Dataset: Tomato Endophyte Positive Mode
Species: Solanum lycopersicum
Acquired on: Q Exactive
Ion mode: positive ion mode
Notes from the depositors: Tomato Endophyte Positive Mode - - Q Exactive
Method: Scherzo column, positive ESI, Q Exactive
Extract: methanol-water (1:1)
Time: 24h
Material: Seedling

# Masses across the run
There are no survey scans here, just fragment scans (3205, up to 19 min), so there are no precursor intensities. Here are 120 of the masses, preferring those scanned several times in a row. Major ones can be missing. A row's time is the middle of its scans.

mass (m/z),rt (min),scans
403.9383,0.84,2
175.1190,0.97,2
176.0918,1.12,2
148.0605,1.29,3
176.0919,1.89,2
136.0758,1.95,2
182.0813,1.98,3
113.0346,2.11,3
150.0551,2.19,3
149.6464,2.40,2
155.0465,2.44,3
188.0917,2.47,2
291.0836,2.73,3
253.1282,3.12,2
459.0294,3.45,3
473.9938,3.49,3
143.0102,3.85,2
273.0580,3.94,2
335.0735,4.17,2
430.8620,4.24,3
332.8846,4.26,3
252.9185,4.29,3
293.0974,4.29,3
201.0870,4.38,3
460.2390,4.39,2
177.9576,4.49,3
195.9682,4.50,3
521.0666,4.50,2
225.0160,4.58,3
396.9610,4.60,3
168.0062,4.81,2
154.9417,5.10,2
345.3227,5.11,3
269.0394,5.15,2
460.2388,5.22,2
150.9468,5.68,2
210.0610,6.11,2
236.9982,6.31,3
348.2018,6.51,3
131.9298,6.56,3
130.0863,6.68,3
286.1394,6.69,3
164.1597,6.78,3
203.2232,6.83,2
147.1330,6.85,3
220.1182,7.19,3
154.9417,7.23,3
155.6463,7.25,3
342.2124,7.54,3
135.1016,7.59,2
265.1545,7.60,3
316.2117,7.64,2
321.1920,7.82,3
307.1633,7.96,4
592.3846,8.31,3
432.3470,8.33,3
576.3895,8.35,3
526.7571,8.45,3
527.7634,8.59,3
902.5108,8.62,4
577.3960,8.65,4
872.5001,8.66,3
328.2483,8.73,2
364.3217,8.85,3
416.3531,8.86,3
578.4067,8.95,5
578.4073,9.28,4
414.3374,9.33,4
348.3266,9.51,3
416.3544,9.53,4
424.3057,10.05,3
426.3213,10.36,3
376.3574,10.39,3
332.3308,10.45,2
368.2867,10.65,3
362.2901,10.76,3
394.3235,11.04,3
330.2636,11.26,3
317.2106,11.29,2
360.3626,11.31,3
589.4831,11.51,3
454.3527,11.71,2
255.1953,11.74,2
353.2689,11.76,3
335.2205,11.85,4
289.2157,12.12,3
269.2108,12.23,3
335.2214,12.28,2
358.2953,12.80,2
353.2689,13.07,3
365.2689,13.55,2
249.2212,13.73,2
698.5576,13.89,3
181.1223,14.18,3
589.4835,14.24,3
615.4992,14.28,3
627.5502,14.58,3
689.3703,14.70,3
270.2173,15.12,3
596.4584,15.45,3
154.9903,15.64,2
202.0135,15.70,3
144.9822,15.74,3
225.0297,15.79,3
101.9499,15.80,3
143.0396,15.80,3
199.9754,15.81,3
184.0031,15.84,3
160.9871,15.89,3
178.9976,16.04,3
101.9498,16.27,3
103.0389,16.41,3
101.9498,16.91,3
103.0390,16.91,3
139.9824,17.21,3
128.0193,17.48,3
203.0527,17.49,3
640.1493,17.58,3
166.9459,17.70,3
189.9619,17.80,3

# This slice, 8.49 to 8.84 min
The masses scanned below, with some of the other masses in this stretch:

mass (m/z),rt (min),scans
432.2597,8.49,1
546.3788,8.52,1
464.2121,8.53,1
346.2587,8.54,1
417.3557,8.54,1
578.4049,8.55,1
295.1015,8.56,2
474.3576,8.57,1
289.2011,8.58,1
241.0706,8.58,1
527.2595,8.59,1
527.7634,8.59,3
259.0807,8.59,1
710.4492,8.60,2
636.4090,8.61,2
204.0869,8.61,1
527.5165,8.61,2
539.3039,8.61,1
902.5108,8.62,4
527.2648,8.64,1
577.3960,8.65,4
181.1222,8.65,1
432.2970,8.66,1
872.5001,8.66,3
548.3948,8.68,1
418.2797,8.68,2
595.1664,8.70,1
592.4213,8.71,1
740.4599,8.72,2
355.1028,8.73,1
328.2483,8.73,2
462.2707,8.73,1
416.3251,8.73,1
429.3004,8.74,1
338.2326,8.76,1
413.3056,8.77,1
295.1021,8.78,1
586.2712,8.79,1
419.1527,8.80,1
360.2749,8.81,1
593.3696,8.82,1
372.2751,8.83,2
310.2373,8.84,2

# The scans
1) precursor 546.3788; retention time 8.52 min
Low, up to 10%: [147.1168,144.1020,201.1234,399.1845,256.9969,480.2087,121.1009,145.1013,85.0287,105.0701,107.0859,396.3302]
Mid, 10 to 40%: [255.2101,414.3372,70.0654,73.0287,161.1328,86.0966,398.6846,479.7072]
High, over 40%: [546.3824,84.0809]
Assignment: Ion C32H52NO6+, likely [M+H]+ of C32H51NO6; structure open.
Peak assignments:
- 546.3824: C32H52NO6+ (precursor)
- 414.3372: C27H44NO2+
- 255.2101: C19H27+
- 161.1328: C12H17+
- 147.1168: C11H15+
- 145.1013: C11H13+
- 144.1020: C7H14NO2+
- 121.1009: C9H13+
- 107.0859: C8H11+
- 105.0701: C8H9+
- 86.0966: C5H12N+
- 85.0287: C4H5O2+
- 84.0809: C5H10N+
- 73.0287: C3H5O2+
- 70.0654: C4H8N+

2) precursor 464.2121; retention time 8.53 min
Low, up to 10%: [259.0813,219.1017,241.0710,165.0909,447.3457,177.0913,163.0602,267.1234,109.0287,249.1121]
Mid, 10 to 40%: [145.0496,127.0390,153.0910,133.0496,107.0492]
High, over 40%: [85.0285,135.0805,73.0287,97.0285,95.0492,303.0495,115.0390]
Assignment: Composition C20H34NO11+; not identified further.
Peak assignments:
- 267.1234: C14H19O5+
- 259.0813: C11H15O7+
- 249.1121: C14H17O4+
- 241.0710: C11H13O6+
- 219.1017: C13H15O3+
- 177.0913: C11H13O2+
- 165.0909: C10H13O2+
- 163.0602: C6H11O5+
- 153.0910: C9H13O2+
- 145.0496: C6H9O4+
- 135.0805: C9H11O+
- 133.0496: C5H9O4+
- 127.0390: C6H7O3+
- 115.0390: C5H7O3+
- 109.0287: C6H5O2+
- 107.0492: C7H7O+
- 97.0285: C5H5O2+
- 95.0492: C6H7O+
- 85.0285: C4H5O2+
- 73.0287: C3H5O2+

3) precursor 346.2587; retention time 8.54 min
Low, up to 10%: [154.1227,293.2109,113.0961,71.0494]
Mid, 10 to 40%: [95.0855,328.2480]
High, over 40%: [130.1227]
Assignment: Ion C18H36NO5+, likely [M+H]+ of C18H35NO5; structure open.
Peak assignments:
- 328.2480: C18H34NO4+
- 293.2109: C18H29O3+
- 154.1227: C9H16NO+
- 130.1227: C7H16NO+
- 113.0961: C7H13O+
- 95.0855: C7H11+
- 71.0494: C4H7O+

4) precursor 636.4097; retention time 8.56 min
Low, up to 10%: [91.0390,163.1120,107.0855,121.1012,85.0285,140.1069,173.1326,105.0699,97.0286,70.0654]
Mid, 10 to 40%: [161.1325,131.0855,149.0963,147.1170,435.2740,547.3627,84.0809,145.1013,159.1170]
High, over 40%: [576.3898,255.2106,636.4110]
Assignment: Composition C35H58NO9+; not identified further. Likely class: Steroids and steroid derivatives.
Peak assignments:
- 636.4110: C35H58NO9+ (precursor)
- 576.3898: C33H54NO7+
- 547.3627: C32H51O7+
- 435.2740: C25H39O6+
- 255.2106: C19H27+
- 173.1326: C13H17+
- 163.1120: C11H15O+
- 161.1325: C12H17+
- 159.1170: C12H15+
- 149.0963: C10H13O+
- 147.1170: C11H15+
- 145.1013: C11H13+
- 140.1069: C8H14NO+
- 131.0855: C10H11+
- 121.1012: C9H13+
- 107.0855: C8H11+
- 105.0699: C8H9+
- 97.0286: C5H5O2+
- 91.0390: C3H7O3+
- 85.0285: C4H5O2+
- 84.0809: C5H10N+
- 70.0654: C4H8N+

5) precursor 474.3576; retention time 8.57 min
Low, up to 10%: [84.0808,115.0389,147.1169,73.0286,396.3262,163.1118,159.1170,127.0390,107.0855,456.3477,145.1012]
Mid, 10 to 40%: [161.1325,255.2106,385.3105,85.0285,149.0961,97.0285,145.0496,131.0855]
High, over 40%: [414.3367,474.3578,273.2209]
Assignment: Composition C29H48NO4+; not identified further. Likely class: Steroids and steroid derivatives.
Peak assignments:
- 474.3578: C29H48NO4+ (precursor)
- 456.3477: C29H46NO3+
- 414.3367: C27H44NO2+
- 396.3262: C27H42NO+
- 385.3105: C26H41O2+
- 273.2209: C19H29O+
- 255.2106: C19H27+
- 163.1118: C11H15O+
- 161.1325: C12H17+
- 159.1170: C12H15+
- 149.0961: C10H13O+
- 147.1169: C11H15+
- 145.1012: C11H13+
- 145.0496: C6H9O4+
- 131.0855: C10H11+
- 127.0390: C6H7O3+
- 115.0389: C5H7O3+
- 107.0855: C8H11+
- 97.0285: C5H5O2+
- 85.0285: C4H5O2+
- 84.0808: C5H10N+
- 73.0286: C3H5O2+

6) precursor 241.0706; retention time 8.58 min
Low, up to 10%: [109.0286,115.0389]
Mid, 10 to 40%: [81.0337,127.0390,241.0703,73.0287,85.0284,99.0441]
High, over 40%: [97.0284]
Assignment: Composition C11H13O6+; not identified further.
Peak assignments:
- 241.0703: C11H13O6+ (precursor)
- 127.0390: C6H7O3+
- 115.0389: C5H7O3+
- 109.0286: C6H5O2+
- 99.0441: C5H7O2+
- 97.0284: C5H5O2+
- 85.0284: C4H5O2+
- 81.0337: C5H5O+
- 73.0287: C3H5O2+

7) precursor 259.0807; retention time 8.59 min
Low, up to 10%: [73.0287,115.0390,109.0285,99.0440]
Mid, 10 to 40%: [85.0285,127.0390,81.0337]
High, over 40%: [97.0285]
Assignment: Composition C11H15O7+; not identified further.
Peak assignments:
- 127.0390: C6H7O3+
- 115.0390: C5H7O3+
- 109.0285: C6H5O2+
- 99.0440: C5H7O2+
- 97.0285: C5H5O2+
- 85.0285: C4H5O2+
- 81.0337: C5H5O+
- 73.0287: C3H5O2+

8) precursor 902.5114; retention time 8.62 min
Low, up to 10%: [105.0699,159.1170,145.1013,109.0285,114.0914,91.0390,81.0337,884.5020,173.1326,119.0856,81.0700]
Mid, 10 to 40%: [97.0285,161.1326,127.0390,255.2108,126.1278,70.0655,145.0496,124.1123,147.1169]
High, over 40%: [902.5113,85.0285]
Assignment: Ion C45H76NO17+, likely [M+H]+ of C45H75NO17; structure open.
Peak assignments:
- 902.5113: C45H76NO17+ (precursor)
- 884.5020: C45H74NO16+
- 255.2108: C19H27+
- 173.1326: C13H17+
- 161.1326: C12H17+
- 159.1170: C12H15+
- 147.1169: C11H15+
- 145.1013: C11H13+
- 145.0496: C6H9O4+
- 127.0390: C6H7O3+
- 126.1278: C8H16N+
- 124.1123: C8H14N+
- 119.0856: C9H11+
- 114.0914: C6H12NO+
- 109.0285: C6H5O2+
- 105.0699: C8H9+
- 97.0285: C5H5O2+
- 91.0390: C3H7O3+
- 85.0285: C4H5O2+
- 81.0700: C6H9+
- 81.0337: C5H5O+
- 70.0655: C4H8N+
Candidates for C45H75NO17 [M+H]+, with the chance of each:
- CC1CCC2(NC1)OC1CC3C4CCC5CC(OC6OC(CO)C(OC7OC(CO)C(O)C(O)C7OC7OC(CO)C(O)C(O)C7O)C(O)C6O)CCC5(C)C4CCC3(C)C1C2C, p=27%
- CC1CCC2(NC1)OC1CC3C4CCC5CC(OC6OC(CO)C(O)C(OC7OC(CO)C(O)C(O)C7O)C6OC6OC(CO)C(O)C(O)C6O)CCC5(C)C4CCC3(C)C1C2C (in silico), p=5%
- something else, p=68%

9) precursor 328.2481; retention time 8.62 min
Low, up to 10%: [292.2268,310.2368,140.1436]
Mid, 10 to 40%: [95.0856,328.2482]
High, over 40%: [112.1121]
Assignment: Composition C18H34NO4+; not identified further.
Peak assignments:
- 328.2482: C18H34NO4+ (precursor)
- 310.2368: C18H32NO3+
- 292.2268: C18H30NO2+
- 140.1436: C9H18N+
- 112.1121: C7H14N+
- 95.0856: C7H11+

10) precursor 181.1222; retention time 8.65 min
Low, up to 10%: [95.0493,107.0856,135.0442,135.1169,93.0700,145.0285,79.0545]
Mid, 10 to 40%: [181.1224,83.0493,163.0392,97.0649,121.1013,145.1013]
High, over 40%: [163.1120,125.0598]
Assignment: Composition C11H17O2+; not identified further.
Peak assignments:
- 181.1224: C11H17O2+ (precursor)
- 163.1120: C11H15O+
- 145.1013: C11H13+
- 135.1169: C10H15+
- 125.0598: C7H9O2+
- 121.1013: C9H13+
- 107.0856: C8H11+
- 97.0649: C6H9O+
- 95.0493: C6H7O+
- 93.0700: C7H9+
- 83.0493: C5H7O+
- 79.0545: C6H7+

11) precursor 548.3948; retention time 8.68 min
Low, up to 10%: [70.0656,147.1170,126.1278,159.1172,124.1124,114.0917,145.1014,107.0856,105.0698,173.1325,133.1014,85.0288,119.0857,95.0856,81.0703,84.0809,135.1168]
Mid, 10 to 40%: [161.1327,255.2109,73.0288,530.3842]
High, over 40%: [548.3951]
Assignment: Composition C32H54NO6+; not identified further. Likely class: Steroids and steroid derivatives.
Peak assignments:
- 548.3951: C32H54NO6+ (precursor)
- 530.3842: C32H52NO5+
- 255.2109: C19H27+
- 173.1325: C13H17+
- 161.1327: C12H17+
- 159.1172: C12H15+
- 147.1170: C11H15+
- 145.1014: C11H13+
- 135.1168: C10H15+
- 133.1014: C10H13+
- 126.1278: C8H16N+
- 124.1124: C8H14N+
- 119.0857: C9H11+
- 114.0917: C6H12NO+
- 107.0856: C8H11+
- 105.0698: C8H9+
- 95.0856: C7H11+
- 85.0288: C4H5O2+
- 84.0809: C5H10N+
- 81.0703: C6H9+
- 73.0288: C3H5O2+
- 70.0656: C4H8N+

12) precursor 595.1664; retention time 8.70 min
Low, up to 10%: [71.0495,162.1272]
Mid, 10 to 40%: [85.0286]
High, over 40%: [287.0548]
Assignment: [M+H]+, C27H30O15, C1(O)C(O)C(COC2OC(C)C(O)C(O)C2O)OC(Oc2c(-c3ccc(O)cc3)oc3cc(O)cc(O)c3c2=O)C1O, kaempferol-3-O-rutinoside [level 2] The spectrum does not separate it from Kaempferol-7-O-neohesperidoside (CC1OC(OC2C(Oc3c(-c4ccc(O)cc4)oc4cc(O)cc(O)c4c3=O)OC(CO)C(O)C2O)C(O)C(O)C1O).
Peak assignments:
- 287.0548: C15H11O6+
- 85.0286: C4H5O2+
- 71.0495: C4H7O+

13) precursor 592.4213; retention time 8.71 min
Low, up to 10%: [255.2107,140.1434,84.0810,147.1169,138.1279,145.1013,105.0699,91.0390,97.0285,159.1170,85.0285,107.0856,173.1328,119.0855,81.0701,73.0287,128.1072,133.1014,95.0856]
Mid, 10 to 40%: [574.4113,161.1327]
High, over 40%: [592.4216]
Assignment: Ion C34H58NO7+, likely [M+H]+ of C34H57NO7; structure open.
Peak assignments:
- 592.4216: C34H58NO7+ (precursor)
- 574.4113: C34H56NO6+
- 255.2107: C19H27+
- 173.1328: C13H17+
- 161.1327: C12H17+
- 159.1170: C12H15+
- 147.1169: C11H15+
- 145.1013: C11H13+
- 140.1434: C9H18N+
- 138.1279: C9H16N+
- 133.1014: C10H13+
- 128.1072: C7H14NO+
- 119.0855: C9H11+
- 107.0856: C8H11+
- 105.0699: C8H9+
- 97.0285: C5H5O2+
- 95.0856: C7H11+
- 91.0390: C3H7O3+
- 85.0285: C4H5O2+
- 84.0810: C5H10N+
- 81.0701: C6H9+
- 73.0287: C3H5O2+
Candidates for C34H57NO7 [M+H]+, with the chance of each:
- CC1CCC2(OC3CC4C5CCC6CC(OC7OC(CO)C(O)C(O)C7O)CCC6(C)C5CCC4(C)C3C2C)N(C)C1 (in silico), p=17%
- something else, p=83%

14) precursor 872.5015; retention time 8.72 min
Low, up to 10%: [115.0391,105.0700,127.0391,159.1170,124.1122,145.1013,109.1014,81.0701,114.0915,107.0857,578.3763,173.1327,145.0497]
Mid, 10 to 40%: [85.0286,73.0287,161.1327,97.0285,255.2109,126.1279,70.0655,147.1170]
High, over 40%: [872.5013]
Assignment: Ion C44H74NO16+, likely [M+H]+ of C44H73NO16; structure open. Likely class: Steroids and steroid derivatives.
Peak assignments:
- 872.5013: C44H74NO16+ (precursor)
- 255.2109: C19H27+
- 173.1327: C13H17+
- 161.1327: C12H17+
- 159.1170: C12H15+
- 147.1170: C11H15+
- 145.1013: C11H13+
- 145.0497: C6H9O4+
- 127.0391: C6H7O3+
- 126.1279: C8H16N+
- 124.1122: C8H14N+
- 115.0391: C5H7O3+
- 114.0915: C6H12NO+
- 109.1014: C8H13+
- 107.0857: C8H11+
- 105.0700: C8H9+
- 97.0285: C5H5O2+
- 85.0286: C4H5O2+
- 81.0701: C6H9+
- 73.0287: C3H5O2+
- 70.0655: C4H8N+
Candidates for C44H73NO16 [M+H]+, with the chance of each:
- CC1CCC2(NC1)OC1CC3C4CCC5CC(OC6OC(CO)C(OC7OC(CO)C(O)C(OC8OCC(O)C(O)C8O)C7O)C(O)C6O)CCC5(C)C4CCC3(C)C1C2C, p=9%
- CC1CCC2(NC1)OC1CC3C4CCC5CC(OC6OC(CO)C(OC7OC(CO)C(O)C(O)C7OC7OCC(O)C(O)C7O)C(O)C6O)CCC5(C)C4CCC3(C)C1C2C, p=5%
- CC1CCC2(NC1)OC1CC3C4CCC5CC(OC6OC(CO)C(O)C(OC7OCC(O)C(O)C7O)C6OC6OC(CO)C(O)C(O)C6O)CCC5(C)C4CCC3(C)C1C2C (in silico), p=3%
- something else, p=83%

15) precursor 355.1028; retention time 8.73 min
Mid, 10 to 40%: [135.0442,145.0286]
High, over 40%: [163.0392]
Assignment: Putatively Chlorogenic Acid (C16H18O9, [M+H]+): O=C(C=Cc1ccc(O)c(O)c1)OC1CC(O)(C(=O)O)CC(O)C1O The spectrum does not separate it from Cryptochlorogenic acid (O=C(C=Cc1ccc(O)c(O)c1)OC1C(O)CC(O)(C(=O)O)CC1O).
Peak assignments:
- 163.0392: C9H7O3+
- 145.0286: C9H5O2+
- 135.0442: C8H7O2+

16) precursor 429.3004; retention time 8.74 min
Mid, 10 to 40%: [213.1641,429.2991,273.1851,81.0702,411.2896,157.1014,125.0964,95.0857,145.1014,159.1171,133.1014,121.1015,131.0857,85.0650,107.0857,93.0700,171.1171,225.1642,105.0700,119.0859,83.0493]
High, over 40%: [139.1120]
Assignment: Composition C27H41O4+; not identified further.
Peak assignments:
- 429.2991: C27H41O4+ (precursor)
- 411.2896: C27H39O3+
- 273.1851: C18H25O2+
- 225.1642: C17H21+
- 213.1641: C16H21+
- 171.1171: C13H15+
- 159.1171: C12H15+
- 157.1014: C12H13+
- 145.1014: C11H13+
- 139.1120: C9H15O+
- 133.1014: C10H13+
- 131.0857: C10H11+
- 125.0964: C8H13O+
- 121.1015: C9H13+
- 119.0859: C9H11+
- 107.0857: C8H11+
- 105.0700: C8H9+
- 95.0857: C7H11+
- 93.0700: C7H9+
- 85.0650: C5H9O+
- 83.0493: C5H7O+
- 81.0702: C6H9+

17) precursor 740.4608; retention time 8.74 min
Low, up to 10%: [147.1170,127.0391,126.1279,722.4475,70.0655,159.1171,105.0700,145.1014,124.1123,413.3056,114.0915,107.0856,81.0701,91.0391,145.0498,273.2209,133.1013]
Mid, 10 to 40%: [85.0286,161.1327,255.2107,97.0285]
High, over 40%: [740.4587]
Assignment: Ion C39H66NO12+, likely [M+H]+ of C39H65NO12; structure open. Likely class: Steroids and steroid derivatives.
Peak assignments:
- 740.4587: C39H66NO12+ (precursor)
- 722.4475: C39H64NO11+
- 413.3056: C27H41O3+
- 273.2209: C19H29O+
- 255.2107: C19H27+
- 161.1327: C12H17+
- 159.1171: C12H15+
- 147.1170: C11H15+
- 145.1014: C11H13+
- 145.0498: C6H9O4+
- 133.1013: C10H13+
- 127.0391: C6H7O3+
- 126.1279: C8H16N+
- 124.1123: C8H14N+
- 114.0915: C6H12NO+
- 107.0856: C8H11+
- 105.0700: C8H9+
- 97.0285: C5H5O2+
- 91.0391: C3H7O3+
- 85.0286: C4H5O2+
- 81.0701: C6H9+
- 70.0655: C4H8N+

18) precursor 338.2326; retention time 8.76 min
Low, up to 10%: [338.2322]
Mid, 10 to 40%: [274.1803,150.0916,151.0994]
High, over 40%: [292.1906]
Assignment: Composition C19H32NO4+; not identified further.
Peak assignments:
- 338.2322: C19H32NO4+ (precursor)
- 292.1906: C17H26NO3+
- 274.1803: C17H24NO2+
- 151.0994: C9H13NO+•
- 150.0916: C9H12NO+

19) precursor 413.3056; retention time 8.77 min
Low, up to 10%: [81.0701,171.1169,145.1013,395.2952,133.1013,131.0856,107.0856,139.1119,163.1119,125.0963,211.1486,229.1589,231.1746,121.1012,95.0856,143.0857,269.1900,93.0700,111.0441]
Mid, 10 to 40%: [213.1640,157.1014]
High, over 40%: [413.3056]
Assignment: Composition C27H41O3+; not identified further.
Peak assignments:
- 413.3056: C27H41O3+ (precursor)
- 395.2952: C27H39O2+
- 269.1900: C19H25O+
- 231.1746: C16H23O+
- 229.1589: C16H21O+
- 213.1640: C16H21+
- 211.1486: C16H19+
- 171.1169: C13H15+
- 163.1119: C11H15O+
- 157.1014: C12H13+
- 145.1013: C11H13+
- 143.0857: C11H11+
- 139.1119: C9H15O+
- 133.1013: C10H13+
- 131.0856: C10H11+
- 125.0963: C8H13O+
- 121.1012: C9H13+
- 111.0441: C6H7O2+
- 107.0856: C8H11+
- 95.0856: C7H11+
- 93.0700: C7H9+
- 81.0701: C6H9+

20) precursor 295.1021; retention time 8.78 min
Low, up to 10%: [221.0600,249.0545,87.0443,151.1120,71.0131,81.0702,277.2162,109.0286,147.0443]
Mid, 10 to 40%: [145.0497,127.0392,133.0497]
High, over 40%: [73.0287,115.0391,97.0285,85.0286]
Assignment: Composition C11H19O9+; not identified further.
Peak assignments:
- 147.0443: C9H7O2+
- 145.0497: C6H9O4+
- 133.0497: C5H9O4+
- 127.0392: C6H7O3+
- 115.0391: C5H7O3+
- 109.0286: C6H5O2+
- 97.0285: C5H5O2+
- 87.0443: C4H7O2+
- 85.0286: C4H5O2+
- 81.0702: C6H9+
- 73.0287: C3H5O2+
- 71.0131: C3H3O2+
Candidates for C11H20O10 [M+H-H2O]+, with the chance of each:
- Vicianose, OC1COC(OCC2OC(O)C(O)C(O)C2O)C(O)C1O, p=15%
- O=CC(O)C(O)C(O)COC1OC(CO)C(O)C(O)C1O, p=3%
- something else, p=82%

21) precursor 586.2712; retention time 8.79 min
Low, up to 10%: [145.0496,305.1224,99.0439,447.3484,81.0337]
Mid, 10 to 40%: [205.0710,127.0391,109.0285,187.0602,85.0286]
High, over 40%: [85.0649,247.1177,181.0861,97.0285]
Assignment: Ion C24H44NO15+, likely [M+NH4]+ of C24H40O15; structure open.
Peak assignments:
- 305.1224: C13H21O8+
- 247.1177: C11H19O6+
- 205.0710: C8H13O6+
- 187.0602: C8H11O5+
- 181.0861: C10H13O3+
- 145.0496: C6H9O4+
- 127.0391: C6H7O3+
- 109.0285: C6H5O2+
- 99.0439: C5H7O2+
- 97.0285: C5H5O2+
- 85.0649: C5H9O+
- 85.0286: C4H5O2+
- 81.0337: C5H5O+

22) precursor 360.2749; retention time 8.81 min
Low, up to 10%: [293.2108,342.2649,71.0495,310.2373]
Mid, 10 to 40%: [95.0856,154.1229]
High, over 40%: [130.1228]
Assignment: Ion C19H38NO5+, likely [M+H]+ of C19H37NO5; structure open.
Peak assignments:
- 342.2649: C19H36NO4+
- 310.2373: C18H32NO3+
- 293.2108: C18H29O3+
- 154.1229: C9H16NO+
- 130.1228: C7H16NO+
- 95.0856: C7H11+
- 71.0495: C4H7O+

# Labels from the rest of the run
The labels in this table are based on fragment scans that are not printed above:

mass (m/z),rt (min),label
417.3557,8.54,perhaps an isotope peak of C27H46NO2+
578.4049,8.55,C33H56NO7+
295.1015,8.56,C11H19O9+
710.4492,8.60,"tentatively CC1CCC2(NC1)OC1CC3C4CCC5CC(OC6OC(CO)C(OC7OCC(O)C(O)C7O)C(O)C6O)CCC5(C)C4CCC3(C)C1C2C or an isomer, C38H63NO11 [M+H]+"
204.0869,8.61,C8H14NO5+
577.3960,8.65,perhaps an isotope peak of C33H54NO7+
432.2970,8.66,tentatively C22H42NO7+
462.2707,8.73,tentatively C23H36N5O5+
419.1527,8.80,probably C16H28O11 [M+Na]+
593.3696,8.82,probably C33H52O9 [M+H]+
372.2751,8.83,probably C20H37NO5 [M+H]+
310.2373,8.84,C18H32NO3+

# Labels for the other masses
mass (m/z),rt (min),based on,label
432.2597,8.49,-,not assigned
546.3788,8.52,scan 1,probably C32H51NO6 [M+H]+
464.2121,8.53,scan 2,C20H34NO11+
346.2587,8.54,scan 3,probably C18H35NO5 [M+H]+
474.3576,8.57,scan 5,C29H48NO4+
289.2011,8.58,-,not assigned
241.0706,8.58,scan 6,C11H13O6+
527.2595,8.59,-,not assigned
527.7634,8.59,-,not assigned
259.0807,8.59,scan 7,C11H15O7+
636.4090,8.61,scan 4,C35H58NO9+
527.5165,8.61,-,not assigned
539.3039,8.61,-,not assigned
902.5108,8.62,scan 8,probably C45H75NO17 [M+H]+
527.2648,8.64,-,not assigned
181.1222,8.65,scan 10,C11H17O2+
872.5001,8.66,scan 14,probably C44H73NO16 [M+H]+
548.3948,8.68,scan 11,C32H54NO6+
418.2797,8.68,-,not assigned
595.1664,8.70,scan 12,"putatively kaempferol-3-O-rutinoside or an isomer, C27H30O15 [M+H]+"
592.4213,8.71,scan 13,probably C34H57NO7 [M+H]+
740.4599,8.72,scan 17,probably C39H65NO12 [M+H]+
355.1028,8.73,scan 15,"putatively Chlorogenic Acid or an isomer, C16H18O9 [M+H]+"
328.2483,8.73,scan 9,C18H34NO4+
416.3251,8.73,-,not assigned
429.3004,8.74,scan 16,C27H41O4+
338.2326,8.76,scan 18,C19H32NO4+
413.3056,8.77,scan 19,C27H41O3+
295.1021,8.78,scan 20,C11H19O9+
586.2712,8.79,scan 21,probably C24H40O15 [M+NH4]+
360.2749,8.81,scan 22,probably C19H37NO5 [M+H]+